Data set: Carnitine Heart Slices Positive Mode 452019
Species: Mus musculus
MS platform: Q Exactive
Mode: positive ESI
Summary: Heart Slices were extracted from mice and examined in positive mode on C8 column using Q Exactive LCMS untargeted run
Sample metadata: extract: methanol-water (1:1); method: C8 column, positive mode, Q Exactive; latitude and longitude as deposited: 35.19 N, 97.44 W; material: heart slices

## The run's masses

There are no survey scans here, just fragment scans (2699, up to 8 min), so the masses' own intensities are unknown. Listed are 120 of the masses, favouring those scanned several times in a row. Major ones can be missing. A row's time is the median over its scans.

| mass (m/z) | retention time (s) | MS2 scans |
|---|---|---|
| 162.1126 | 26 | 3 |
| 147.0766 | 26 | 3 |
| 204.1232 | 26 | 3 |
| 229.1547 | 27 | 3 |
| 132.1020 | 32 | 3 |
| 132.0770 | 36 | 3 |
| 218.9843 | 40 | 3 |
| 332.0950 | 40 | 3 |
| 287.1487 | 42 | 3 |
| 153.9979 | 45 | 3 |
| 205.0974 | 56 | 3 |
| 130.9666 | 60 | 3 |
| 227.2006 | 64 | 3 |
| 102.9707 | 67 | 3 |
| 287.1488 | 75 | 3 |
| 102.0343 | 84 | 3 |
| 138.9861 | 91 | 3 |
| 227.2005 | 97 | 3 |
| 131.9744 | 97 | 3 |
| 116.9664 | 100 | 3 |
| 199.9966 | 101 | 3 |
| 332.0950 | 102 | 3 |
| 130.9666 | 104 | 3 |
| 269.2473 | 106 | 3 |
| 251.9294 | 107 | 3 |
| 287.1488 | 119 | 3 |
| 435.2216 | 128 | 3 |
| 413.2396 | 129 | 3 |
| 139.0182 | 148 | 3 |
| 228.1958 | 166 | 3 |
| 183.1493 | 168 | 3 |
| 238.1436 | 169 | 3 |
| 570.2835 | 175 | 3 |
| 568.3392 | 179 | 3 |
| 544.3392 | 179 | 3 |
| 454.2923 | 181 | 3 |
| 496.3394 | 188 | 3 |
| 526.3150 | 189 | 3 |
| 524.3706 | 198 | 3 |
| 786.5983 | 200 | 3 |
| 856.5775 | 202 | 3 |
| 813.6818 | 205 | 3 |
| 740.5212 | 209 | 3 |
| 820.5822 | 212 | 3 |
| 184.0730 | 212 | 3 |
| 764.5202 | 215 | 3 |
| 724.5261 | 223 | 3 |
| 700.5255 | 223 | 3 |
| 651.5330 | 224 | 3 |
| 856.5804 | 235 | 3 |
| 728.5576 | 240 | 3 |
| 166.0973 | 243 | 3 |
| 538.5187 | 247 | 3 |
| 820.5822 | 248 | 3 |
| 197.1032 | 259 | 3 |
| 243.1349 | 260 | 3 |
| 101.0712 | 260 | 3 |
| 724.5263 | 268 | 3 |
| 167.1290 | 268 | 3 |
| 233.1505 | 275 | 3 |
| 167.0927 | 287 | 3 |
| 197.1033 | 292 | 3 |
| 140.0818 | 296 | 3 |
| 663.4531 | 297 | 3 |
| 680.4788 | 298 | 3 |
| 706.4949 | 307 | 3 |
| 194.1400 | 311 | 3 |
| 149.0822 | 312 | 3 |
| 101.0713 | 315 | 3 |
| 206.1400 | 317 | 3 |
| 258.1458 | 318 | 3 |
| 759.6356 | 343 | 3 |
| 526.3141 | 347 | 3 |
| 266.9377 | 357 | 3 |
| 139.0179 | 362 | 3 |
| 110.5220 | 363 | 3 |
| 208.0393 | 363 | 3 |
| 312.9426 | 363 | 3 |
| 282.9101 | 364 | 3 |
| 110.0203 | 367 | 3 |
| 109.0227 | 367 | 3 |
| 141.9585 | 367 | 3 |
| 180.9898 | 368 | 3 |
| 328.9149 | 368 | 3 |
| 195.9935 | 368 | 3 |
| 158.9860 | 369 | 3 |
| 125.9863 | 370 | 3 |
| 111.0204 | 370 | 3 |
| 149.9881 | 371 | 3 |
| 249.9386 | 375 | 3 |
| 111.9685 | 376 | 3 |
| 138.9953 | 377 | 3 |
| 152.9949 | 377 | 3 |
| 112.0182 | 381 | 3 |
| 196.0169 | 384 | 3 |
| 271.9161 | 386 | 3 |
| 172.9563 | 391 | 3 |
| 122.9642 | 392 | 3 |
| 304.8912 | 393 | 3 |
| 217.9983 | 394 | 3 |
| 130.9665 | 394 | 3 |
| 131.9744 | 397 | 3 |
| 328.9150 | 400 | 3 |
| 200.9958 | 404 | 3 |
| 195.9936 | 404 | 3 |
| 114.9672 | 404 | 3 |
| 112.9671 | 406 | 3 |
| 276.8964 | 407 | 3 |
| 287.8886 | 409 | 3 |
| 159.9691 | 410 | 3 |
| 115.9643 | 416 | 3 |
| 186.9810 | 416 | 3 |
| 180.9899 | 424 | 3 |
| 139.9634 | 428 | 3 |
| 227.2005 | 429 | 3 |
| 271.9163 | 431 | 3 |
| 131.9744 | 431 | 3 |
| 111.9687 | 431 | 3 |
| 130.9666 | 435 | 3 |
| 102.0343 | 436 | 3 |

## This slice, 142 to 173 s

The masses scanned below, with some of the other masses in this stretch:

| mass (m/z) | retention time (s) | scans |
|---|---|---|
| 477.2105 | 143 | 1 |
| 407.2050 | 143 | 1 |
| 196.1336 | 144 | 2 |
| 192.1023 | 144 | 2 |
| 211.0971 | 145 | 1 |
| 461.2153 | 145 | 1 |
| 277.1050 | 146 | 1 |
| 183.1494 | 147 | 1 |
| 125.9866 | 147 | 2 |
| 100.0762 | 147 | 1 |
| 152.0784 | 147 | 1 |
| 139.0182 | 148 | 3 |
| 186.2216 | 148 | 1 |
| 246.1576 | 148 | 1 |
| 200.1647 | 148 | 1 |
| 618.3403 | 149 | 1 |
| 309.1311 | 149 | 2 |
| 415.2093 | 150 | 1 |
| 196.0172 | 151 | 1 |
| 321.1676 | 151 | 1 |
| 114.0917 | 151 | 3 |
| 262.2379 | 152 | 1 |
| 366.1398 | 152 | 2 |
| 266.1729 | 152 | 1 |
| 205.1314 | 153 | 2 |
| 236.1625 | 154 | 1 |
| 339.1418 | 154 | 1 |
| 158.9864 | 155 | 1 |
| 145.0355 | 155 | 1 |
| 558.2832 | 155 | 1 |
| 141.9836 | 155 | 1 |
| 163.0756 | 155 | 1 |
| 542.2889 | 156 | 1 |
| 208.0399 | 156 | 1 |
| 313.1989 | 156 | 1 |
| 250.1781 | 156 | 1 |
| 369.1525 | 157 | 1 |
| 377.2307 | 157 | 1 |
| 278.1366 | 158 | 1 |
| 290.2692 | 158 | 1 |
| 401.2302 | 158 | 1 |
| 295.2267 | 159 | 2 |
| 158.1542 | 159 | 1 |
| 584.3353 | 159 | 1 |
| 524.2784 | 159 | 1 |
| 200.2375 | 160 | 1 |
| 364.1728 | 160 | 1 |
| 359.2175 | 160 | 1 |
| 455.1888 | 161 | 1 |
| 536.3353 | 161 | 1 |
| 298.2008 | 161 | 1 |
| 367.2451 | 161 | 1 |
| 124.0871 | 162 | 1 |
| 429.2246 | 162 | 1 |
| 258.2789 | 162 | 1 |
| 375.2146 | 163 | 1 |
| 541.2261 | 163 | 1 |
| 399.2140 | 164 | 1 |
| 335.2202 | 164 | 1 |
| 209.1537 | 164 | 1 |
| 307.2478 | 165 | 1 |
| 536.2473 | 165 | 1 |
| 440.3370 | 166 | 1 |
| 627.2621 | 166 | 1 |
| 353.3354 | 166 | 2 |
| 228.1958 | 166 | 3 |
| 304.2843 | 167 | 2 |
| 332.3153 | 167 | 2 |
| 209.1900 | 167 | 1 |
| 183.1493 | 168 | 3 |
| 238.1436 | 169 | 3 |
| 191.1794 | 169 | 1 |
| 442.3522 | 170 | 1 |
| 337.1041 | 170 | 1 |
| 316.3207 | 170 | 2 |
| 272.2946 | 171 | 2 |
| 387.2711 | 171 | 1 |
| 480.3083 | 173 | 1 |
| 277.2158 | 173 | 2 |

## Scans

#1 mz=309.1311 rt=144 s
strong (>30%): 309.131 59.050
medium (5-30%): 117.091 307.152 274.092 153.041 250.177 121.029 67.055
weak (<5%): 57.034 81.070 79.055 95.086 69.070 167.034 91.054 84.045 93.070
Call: Fragments with one fitting formula: 117.091 C6H13O2+, 95.086 C7H11+, 81.070 C6H9+, 79.055 C6H7+, 67.055 C5H7+, 59.050 C3H7O+, 57.034 C3H5O+.

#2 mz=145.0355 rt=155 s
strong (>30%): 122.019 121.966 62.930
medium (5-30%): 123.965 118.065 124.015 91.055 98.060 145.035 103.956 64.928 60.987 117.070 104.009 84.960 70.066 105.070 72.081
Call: Unassigned.

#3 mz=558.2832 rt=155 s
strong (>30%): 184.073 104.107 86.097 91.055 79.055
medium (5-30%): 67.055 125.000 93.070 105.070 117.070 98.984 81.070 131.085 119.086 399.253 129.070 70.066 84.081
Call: Ranked ion formulas (unconfirmed): C27H45NO9P+, score 0.60. If right, neutral C27H44NO9P, [M+H]+. Under C27H45NO9P+: fragment formulas: 184.073 C5H15NO4P+, 131.085 C10H11+, 129.070 C10H9+, 125.000 C2H6O4P+, 119.086 C9H11+, 117.070 C9H9+, 105.070 C8H9+, 104.107 C5H14NO+, 98.984 H4O4P+, 93.070 C7H9+, 91.055 C7H7+, 86.097 C5H12N+, 84.081 C5H10N+, 81.070 C6H9+, 79.055 C6H7+, 70.066 C4H8N+, 67.055 C5H7+.

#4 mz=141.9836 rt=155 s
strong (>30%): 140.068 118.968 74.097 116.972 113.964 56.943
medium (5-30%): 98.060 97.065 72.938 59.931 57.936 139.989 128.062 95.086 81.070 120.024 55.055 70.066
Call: Likely inorganic or metal-containing ion. A better scan would help confirm this.

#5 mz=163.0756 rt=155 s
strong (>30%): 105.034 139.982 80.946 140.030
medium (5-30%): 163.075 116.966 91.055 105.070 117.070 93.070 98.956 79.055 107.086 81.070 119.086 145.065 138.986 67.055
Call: Ion formula C10H11O2+; adduct and structure open.

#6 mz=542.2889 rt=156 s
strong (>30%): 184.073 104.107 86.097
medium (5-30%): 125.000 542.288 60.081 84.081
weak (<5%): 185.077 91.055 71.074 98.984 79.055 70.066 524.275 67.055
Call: Fragments with one fitting formula: 104.107 C5H14NO+, 86.097 C5H12N+, 84.081 C5H10N+, 60.081 C3H10N+. Often a marker: 104.107 (choline); isomers are possible.

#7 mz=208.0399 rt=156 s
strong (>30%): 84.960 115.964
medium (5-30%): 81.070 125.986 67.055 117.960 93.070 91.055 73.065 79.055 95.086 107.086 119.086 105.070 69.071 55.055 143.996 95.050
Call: Fragments with one fitting formula: 73.065 C4H9O+, 55.055 C4H7+.

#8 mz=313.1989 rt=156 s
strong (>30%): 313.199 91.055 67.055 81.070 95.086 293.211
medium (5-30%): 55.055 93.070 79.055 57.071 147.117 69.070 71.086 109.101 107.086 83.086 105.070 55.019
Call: Fragments with one fitting formula: 147.117 C11H15+, 109.101 C8H13+, 107.086 C8H11+, 105.070 C8H9+, 95.086 C7H11+, 93.070 C7H9+, 91.055 C7H7+, 83.086 C6H11+, 81.070 C6H9+, 79.055 C6H7+, 71.086 C5H11+, 69.070 C5H9+, 67.055 C5H7+, 57.071 C4H9+, 55.055 C4H7+, 55.019 C3H3O+. Often a marker: 91.055 (benzyl or tropylium); isomers are possible.

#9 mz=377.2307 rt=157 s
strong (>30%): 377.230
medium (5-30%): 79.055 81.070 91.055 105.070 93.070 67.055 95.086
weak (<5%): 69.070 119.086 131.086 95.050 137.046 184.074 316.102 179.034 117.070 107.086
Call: Fragments with one fitting formula: 131.086 C10H11+, 119.086 C9H11+, 117.070 C9H9+, 107.086 C8H11+, 105.070 C8H9+, 95.086 C7H11+, 95.050 C6H7O+, 93.070 C7H9+, 91.055 C7H7+, 81.070 C6H9+, 79.055 C6H7+, 69.070 C5H9+, 67.055 C5H7+. Often a marker: 91.055 (benzyl or tropylium); isomers are possible.

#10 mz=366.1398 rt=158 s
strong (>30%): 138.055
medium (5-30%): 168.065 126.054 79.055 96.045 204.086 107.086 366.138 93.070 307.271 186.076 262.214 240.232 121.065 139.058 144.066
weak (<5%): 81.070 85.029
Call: Likely Gal.beta.1-4GlcNAc, CC(=O)NC1C(O)OC(CO)C(OC2OC(CO)C(O)C(O)C2O)C1O or a close isomer (C14H25NO11, [M+H-H2O]+). Class: Organooxygen compounds.
Candidates for C14H25NO11 [M+H-H2O]+, with the chance of each:
- Gal.beta.1-4GlcNAc, CC(=O)NC1C(O)OC(CO)C(OC2OC(CO)C(O)C(O)C2O)C1O, p=30%
- Glycan Lacto-N-biose, CC(=O)NC1C(O)OC(CO)C(O)C1OC1OC(CO)C(O)C(O)C1O, p=6%
- none of these, p=64%
Peak formulas, by exact mass:
- 79.055 = C6H7+
- 81.070 = C6H9+
- 85.029 = C4H5O2+
- 93.070 = C7H9+
- 96.045 = C5H6NO+
- 107.086 = C8H11+
- 121.065 = C8H9O+
- 138.055 = C7H8NO2+
- 144.066 = C6H10NO3+
- 168.065 = C8H10NO3+
- 186.076 = C8H12NO4+
- 204.086 = C8H14NO5+
- 366.138 = precursor

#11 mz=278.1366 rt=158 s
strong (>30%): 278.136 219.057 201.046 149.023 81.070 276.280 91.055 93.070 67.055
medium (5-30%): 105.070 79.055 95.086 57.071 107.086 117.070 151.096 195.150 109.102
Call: Fragments with one fitting formula: 109.102 C8H13+, 107.086 C8H11+, 105.070 C8H9+, 95.086 C7H11+, 93.070 C7H9+, 91.055 C7H7+, 81.070 C6H9+, 79.055 C6H7+, 67.055 C5H7+, 57.071 C4H9+. Often a marker: 91.055 (benzyl or tropylium); isomers are possible.

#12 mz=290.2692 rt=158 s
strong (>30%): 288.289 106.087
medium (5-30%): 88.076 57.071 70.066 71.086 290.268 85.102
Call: Ion formula C16H36NO3+; adduct and structure open.
Candidates for C16H36NO3 [M]+, with the chance of each:
- dodecyl-hydroxy-bis(2-hydroxyethyl)azanium, CCCCCCCCCCCC[N+](O)(CCO)CCO, p=11%
- none of these, p=89%
Peak formulas, by exact mass:
- 57.071 = C4H9+
- 70.066 = C4H8N+
- 71.086 = C5H11+
- 85.102 = C6H13+
- 88.076 = C4H10NO+
- 106.087 = C4H12NO2+
- 290.268 = precursor

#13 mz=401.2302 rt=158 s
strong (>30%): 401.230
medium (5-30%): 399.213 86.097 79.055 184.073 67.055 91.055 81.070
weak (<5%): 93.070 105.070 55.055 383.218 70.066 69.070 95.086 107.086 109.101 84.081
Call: Fragments with one fitting formula: 109.101 C8H13+, 107.086 C8H11+, 105.070 C8H9+, 95.086 C7H11+, 93.070 C7H9+, 91.055 C7H7+, 86.097 C5H12N+, 84.081 C5H10N+, 81.070 C6H9+, 79.055 C6H7+, 70.066 C4H8N+, 69.070 C5H9+, 67.055 C5H7+, 55.055 C4H7+. Often a marker: 91.055 (benzyl or tropylium), 84.081 (lysine or pipecolate immonium), 70.066 (proline immonium); isomers are possible.

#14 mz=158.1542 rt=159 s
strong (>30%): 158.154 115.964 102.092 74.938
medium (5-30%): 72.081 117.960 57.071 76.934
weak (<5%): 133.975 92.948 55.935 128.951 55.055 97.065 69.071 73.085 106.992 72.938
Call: Ion formula C9H20NO+; adduct and structure open. A better scan would help confirm this.

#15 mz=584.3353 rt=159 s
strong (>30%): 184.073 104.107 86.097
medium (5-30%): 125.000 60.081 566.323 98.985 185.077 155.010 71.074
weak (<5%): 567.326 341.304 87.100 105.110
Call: A weak lead: LPC 22:6;O, C30H50NO8P, [M+H]+.
Peak formulas, by exact mass:
- 60.081 = C3H10N+
- 86.097 = C5H12N+
- 98.985 = H4O4P+
- 104.107 = C5H14NO+
- 125.000 = C2H6O4P+
- 155.010 = C3H8O5P+
- 184.073 = C5H15NO4P+
- 566.323 = C30H49NO7P+

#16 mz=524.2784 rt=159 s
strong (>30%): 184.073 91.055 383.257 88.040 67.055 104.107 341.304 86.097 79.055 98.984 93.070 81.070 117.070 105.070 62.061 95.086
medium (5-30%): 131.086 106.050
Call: Ranked ion formulas (unconfirmed): C27H43NO7P+, score 0.22. Fragments with one fitting formula: 131.086 C10H11+, 117.070 C9H9+, 106.050 C3H8NO3+, 105.070 C8H9+, 104.107 C5H14NO+, 95.086 C7H11+, 93.070 C7H9+, 91.055 C7H7+, 88.040 C3H6NO2+, 86.097 C5H12N+, 81.070 C6H9+, 79.055 C6H7+, 67.055 C5H7+, 62.061 C2H8NO+. Often a marker: 104.107 (choline), 91.055 (benzyl or tropylium); isomers are possible.

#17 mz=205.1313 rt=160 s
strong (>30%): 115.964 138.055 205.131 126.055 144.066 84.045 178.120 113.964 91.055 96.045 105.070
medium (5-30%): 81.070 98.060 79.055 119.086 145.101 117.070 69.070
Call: Ion formula C10H18N2NaO+; adduct and structure open. Another ion of the same compound would help confirm this.
Peak formulas, by exact mass:
- 69.070 = C5H9+
- 79.055 = C6H7+
- 81.070 = C6H9+
- 84.045 = C4H6NO+
- 91.055 = C7H7+
- 96.045 = C5H6NO+
- 98.060 = C5H8NO+
- 105.070 = C8H9+
- 117.070 = C9H9+
- 119.086 = C9H11+
- 178.120 = C9H17NNaO+
- 205.131 = precursor

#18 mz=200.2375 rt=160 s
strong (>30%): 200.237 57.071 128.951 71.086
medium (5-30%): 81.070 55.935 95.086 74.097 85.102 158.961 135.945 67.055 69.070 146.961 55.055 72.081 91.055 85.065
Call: Ion formula probably C13H30N+.

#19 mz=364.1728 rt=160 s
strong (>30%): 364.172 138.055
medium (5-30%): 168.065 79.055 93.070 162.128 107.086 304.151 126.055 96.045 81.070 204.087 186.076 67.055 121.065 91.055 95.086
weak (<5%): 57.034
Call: Ion formula probably C17H27NNaO6+. Another ion of the same compound would help confirm this.
Peak formulas, by exact mass:
- 57.034 = C3H5O+
- 67.055 = C5H7+
- 79.055 = C6H7+
- 81.070 = C6H9+
- 91.055 = C7H7+
- 93.070 = C7H9+
- 95.086 = C7H11+
- 96.045 = C5H6NO+
- 107.086 = C8H11+
- 121.065 = C8H9O+
- 126.055 = C6H8NO2+
- 138.055 = C7H8NO2+
- 162.128 = C11H16N+
- 168.065 = C8H10NO3+
- 186.076 = C8H12NO4+
- 204.087 = C8H14NO5+
- 304.151 = C15H23NNaO4+
- 364.172 = precursor

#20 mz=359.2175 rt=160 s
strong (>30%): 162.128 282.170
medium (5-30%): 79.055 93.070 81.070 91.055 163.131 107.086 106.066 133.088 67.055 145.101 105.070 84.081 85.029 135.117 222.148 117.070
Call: Ion formula probably C17H31N2O6+. A better scan would help confirm this.
Peak formulas, by exact mass:
- 67.055 = C5H7+
- 79.055 = C6H7+
- 81.070 = C6H9+
- 84.081 = C5H10N+
- 85.029 = C4H5O2+
- 91.055 = C7H7+
- 93.070 = C7H9+
- 105.070 = C8H9+
- 106.066 = C7H8N+
- 107.086 = C8H11+
- 117.070 = C9H9+
- 133.088 = C9H11N+•
- 135.117 = C10H15+
- 145.101 = C11H13+
- 162.128 = C11H16N+
- 282.170 = C15H24NO4+

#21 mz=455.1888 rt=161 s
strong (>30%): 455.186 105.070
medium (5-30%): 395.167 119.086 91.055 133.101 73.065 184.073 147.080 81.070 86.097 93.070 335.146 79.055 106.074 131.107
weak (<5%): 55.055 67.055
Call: Fragments with one fitting formula: 133.101 C10H13+, 119.086 C9H11+, 105.070 C8H9+, 93.070 C7H9+, 91.055 C7H7+, 86.097 C5H12N+, 81.070 C6H9+, 79.055 C6H7+, 73.065 C4H9O+, 67.055 C5H7+, 55.055 C4H7+. Often a marker: 91.055 (benzyl or tropylium); isomers are possible.

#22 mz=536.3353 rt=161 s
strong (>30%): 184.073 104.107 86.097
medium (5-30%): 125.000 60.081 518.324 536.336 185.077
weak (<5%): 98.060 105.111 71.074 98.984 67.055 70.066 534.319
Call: C26H51NO8P+; most likely C26H50NO8P as [M+H]+. No structure assigned. Class: Glycerophospholipids.
Peak formulas, by exact mass:
- 60.081 = C3H10N+
- 86.097 = C5H12N+
- 98.060 = C5H8NO+
- 104.107 = C5H14NO+
- 125.000 = C2H6O4P+
- 184.073 = C5H15NO4P+
- 518.324 = C26H49NO7P+
- 536.336 = precursor

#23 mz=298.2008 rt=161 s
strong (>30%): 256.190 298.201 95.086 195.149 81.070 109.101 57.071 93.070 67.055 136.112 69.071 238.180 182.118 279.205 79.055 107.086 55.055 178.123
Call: Ion formula C16H28NO4+; adduct and structure open.
Peak formulas, by exact mass:
- 55.055 = C4H7+
- 57.071 = C4H9+
- 67.055 = C5H7+
- 69.071 = C5H9+
- 79.055 = C6H7+
- 81.070 = C6H9+
- 93.070 = C7H9+
- 95.086 = C7H11+
- 107.086 = C8H11+
- 109.101 = C8H13+
- 136.112 = C9H14N+
- 178.123 = C11H16NO+
- 182.118 = C10H16NO2+
- 238.180 = C14H24NO2+
- 298.201 = precursor

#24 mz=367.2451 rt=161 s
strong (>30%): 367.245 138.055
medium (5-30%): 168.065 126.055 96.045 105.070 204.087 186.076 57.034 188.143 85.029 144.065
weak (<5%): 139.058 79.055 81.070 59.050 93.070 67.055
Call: C19H36NaO5+; most likely C19H36O5 as [M+Na]+. No structure assigned. Some main peaks are unassigned, so the spectrum may be mixed.

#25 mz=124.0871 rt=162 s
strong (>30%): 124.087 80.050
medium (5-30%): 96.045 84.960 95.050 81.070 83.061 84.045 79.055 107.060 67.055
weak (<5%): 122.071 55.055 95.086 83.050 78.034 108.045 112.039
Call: C6H10N3+; most likely C6H9N3 as [M+H]+. No structure assigned.

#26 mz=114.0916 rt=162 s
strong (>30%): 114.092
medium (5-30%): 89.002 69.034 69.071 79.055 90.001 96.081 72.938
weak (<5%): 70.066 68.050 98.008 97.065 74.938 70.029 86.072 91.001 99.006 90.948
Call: C6H12NO+; most likely C6H11NO as [M+H]+. No structure assigned.
Candidates, with the chance of each:
- Caprolactam, OC1=NCCCCC1 as [M+H]+, p=43%
- Aminocaproic acid, NCCCCCC(=O)O as [M+H-H2O]+, p=5%
- none of these, p=52%
Peak formulas, by exact mass:
- 68.050 = C4H6N+
- 69.034 = C4H5O+
- 69.071 = C5H9+
- 70.029 = C3H4NO+
- 70.066 = C4H8N+
- 79.055 = C6H7+
- 96.081 = C6H10N+
- 97.065 = C6H9O+
- 114.092 = precursor

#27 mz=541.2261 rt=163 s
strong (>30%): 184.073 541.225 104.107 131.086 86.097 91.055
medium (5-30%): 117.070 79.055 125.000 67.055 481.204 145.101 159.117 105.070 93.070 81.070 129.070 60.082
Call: Fragments with one fitting formula: 159.117 C12H15+, 145.101 C11H13+, 131.086 C10H11+, 129.070 C10H9+, 117.070 C9H9+, 105.070 C8H9+, 104.107 C5H14NO+, 93.070 C7H9+, 91.055 C7H7+, 86.097 C5H12N+, 81.070 C6H9+, 79.055 C6H7+, 67.055 C5H7+, 60.082 C3H10N+. Often a marker: 104.107 (choline), 91.055 (benzyl or tropylium); isomers are possible.

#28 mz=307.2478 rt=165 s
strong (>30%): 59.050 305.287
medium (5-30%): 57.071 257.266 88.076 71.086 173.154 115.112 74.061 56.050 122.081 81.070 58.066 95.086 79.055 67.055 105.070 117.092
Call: C16H35O5+; most likely C16H34O5 as [M+H]+. No structure assigned.

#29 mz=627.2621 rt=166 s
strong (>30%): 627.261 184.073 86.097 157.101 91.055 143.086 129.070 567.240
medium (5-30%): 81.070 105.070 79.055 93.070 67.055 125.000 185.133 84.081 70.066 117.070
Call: Fragments with one fitting formula: 157.101 C12H13+, 143.086 C11H11+, 129.070 C10H9+, 117.070 C9H9+, 105.070 C8H9+, 93.070 C7H9+, 91.055 C7H7+, 86.097 C5H12N+, 84.081 C5H10N+, 81.070 C6H9+, 79.055 C6H7+, 70.066 C4H8N+, 67.055 C5H7+. Often a marker: 91.055 (benzyl or tropylium), 84.081 (lysine or pipecolate immonium), 70.066 (proline immonium); isomers are possible.

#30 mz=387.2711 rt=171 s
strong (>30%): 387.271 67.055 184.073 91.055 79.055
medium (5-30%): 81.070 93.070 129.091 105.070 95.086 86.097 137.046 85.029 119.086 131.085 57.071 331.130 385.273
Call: Fragments with one fitting formula: 131.085 C10H11+, 119.086 C9H11+, 105.070 C8H9+, 95.086 C7H11+, 93.070 C7H9+, 91.055 C7H7+, 86.097 C5H12N+, 85.029 C4H5O2+, 81.070 C6H9+, 79.055 C6H7+, 67.055 C5H7+, 57.071 C4H9+. Often a marker: 91.055 (benzyl or tropylium); isomers are possible.

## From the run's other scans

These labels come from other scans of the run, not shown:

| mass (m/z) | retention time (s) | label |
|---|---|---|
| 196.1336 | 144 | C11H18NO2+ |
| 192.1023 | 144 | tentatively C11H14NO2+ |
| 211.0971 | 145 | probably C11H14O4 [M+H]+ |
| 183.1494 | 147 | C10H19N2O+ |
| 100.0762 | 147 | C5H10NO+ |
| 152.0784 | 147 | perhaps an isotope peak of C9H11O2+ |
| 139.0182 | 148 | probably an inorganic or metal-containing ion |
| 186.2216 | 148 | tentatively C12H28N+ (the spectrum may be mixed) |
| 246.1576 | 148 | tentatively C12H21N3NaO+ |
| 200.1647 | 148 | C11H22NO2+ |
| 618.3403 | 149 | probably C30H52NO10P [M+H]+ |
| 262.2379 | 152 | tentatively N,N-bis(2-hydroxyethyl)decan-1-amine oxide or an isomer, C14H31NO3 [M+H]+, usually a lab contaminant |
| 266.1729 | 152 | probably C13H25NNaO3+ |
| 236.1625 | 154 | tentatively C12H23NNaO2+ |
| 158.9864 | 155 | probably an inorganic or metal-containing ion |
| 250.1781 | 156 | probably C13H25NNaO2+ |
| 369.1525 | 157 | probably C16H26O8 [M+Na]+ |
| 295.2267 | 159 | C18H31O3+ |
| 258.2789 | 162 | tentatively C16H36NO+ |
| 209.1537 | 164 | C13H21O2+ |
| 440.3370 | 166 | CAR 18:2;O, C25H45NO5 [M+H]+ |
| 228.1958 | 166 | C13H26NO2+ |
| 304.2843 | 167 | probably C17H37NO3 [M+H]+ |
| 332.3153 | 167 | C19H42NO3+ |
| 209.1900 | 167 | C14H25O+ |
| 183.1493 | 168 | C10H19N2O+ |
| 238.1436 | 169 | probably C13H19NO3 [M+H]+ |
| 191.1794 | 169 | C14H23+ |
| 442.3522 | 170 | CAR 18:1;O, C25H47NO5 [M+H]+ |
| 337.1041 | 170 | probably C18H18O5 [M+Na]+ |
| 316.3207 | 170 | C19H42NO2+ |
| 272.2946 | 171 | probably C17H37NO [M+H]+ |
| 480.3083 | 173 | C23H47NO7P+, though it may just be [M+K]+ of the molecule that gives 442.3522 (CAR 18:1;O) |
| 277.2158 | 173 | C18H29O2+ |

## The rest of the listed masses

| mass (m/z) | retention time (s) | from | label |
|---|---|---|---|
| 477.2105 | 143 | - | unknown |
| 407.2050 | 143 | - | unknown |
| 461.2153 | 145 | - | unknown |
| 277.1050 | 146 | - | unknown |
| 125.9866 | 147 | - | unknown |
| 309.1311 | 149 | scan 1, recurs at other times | unknown (perhaps background, or a peak's tail) |
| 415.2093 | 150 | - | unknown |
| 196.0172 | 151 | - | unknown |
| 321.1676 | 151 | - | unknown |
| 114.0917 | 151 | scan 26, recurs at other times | probably C6H11NO [M+H]+ (perhaps background, or a peak's tail) |
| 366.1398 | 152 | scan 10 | likely Gal.beta.1-4GlcNAc or an isomer, C14H25NO11 [M+H-H2O]+ |
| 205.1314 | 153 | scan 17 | probably C10H18N2NaO+ |
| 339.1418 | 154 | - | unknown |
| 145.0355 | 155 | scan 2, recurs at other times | unknown (perhaps background, or a peak's tail) |
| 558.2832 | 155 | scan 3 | unknown |
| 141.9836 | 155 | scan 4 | probably an inorganic or metal-containing ion |
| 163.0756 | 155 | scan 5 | probably C10H11O2+ |
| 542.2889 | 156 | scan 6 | unknown |
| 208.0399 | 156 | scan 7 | unknown |
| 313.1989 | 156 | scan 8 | unknown |
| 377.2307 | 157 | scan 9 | unknown |
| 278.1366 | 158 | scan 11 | unknown |
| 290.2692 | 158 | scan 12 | C16H36NO3+ |
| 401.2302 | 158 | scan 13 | unknown |
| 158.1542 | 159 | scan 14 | probably C9H20NO+ |
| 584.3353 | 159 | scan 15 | tentatively LPC 22:6;O, C30H50NO8P [M+H]+ |
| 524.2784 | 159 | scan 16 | unknown |
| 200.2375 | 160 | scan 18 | tentatively C13H30N+ |
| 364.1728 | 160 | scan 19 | tentatively C17H27NNaO6+ |
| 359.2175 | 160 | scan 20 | tentatively C17H31N2O6+ |
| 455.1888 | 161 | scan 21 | unknown |
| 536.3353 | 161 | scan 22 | probably C26H50NO8P [M+H]+ |
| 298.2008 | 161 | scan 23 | C16H28NO4+ |
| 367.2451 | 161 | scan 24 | probably C19H36O5 [M+Na]+ (the spectrum may be mixed) |
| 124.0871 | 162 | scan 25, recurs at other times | probably C6H9N3 [M+H]+ (perhaps background, or a peak's tail) |
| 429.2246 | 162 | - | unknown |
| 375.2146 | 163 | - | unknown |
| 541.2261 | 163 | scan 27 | unknown |
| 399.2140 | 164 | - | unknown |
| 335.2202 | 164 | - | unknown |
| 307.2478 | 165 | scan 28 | probably C16H34O5 [M+H]+ |
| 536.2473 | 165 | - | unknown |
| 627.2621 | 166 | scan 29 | unknown |
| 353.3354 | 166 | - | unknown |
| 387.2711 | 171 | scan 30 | unknown |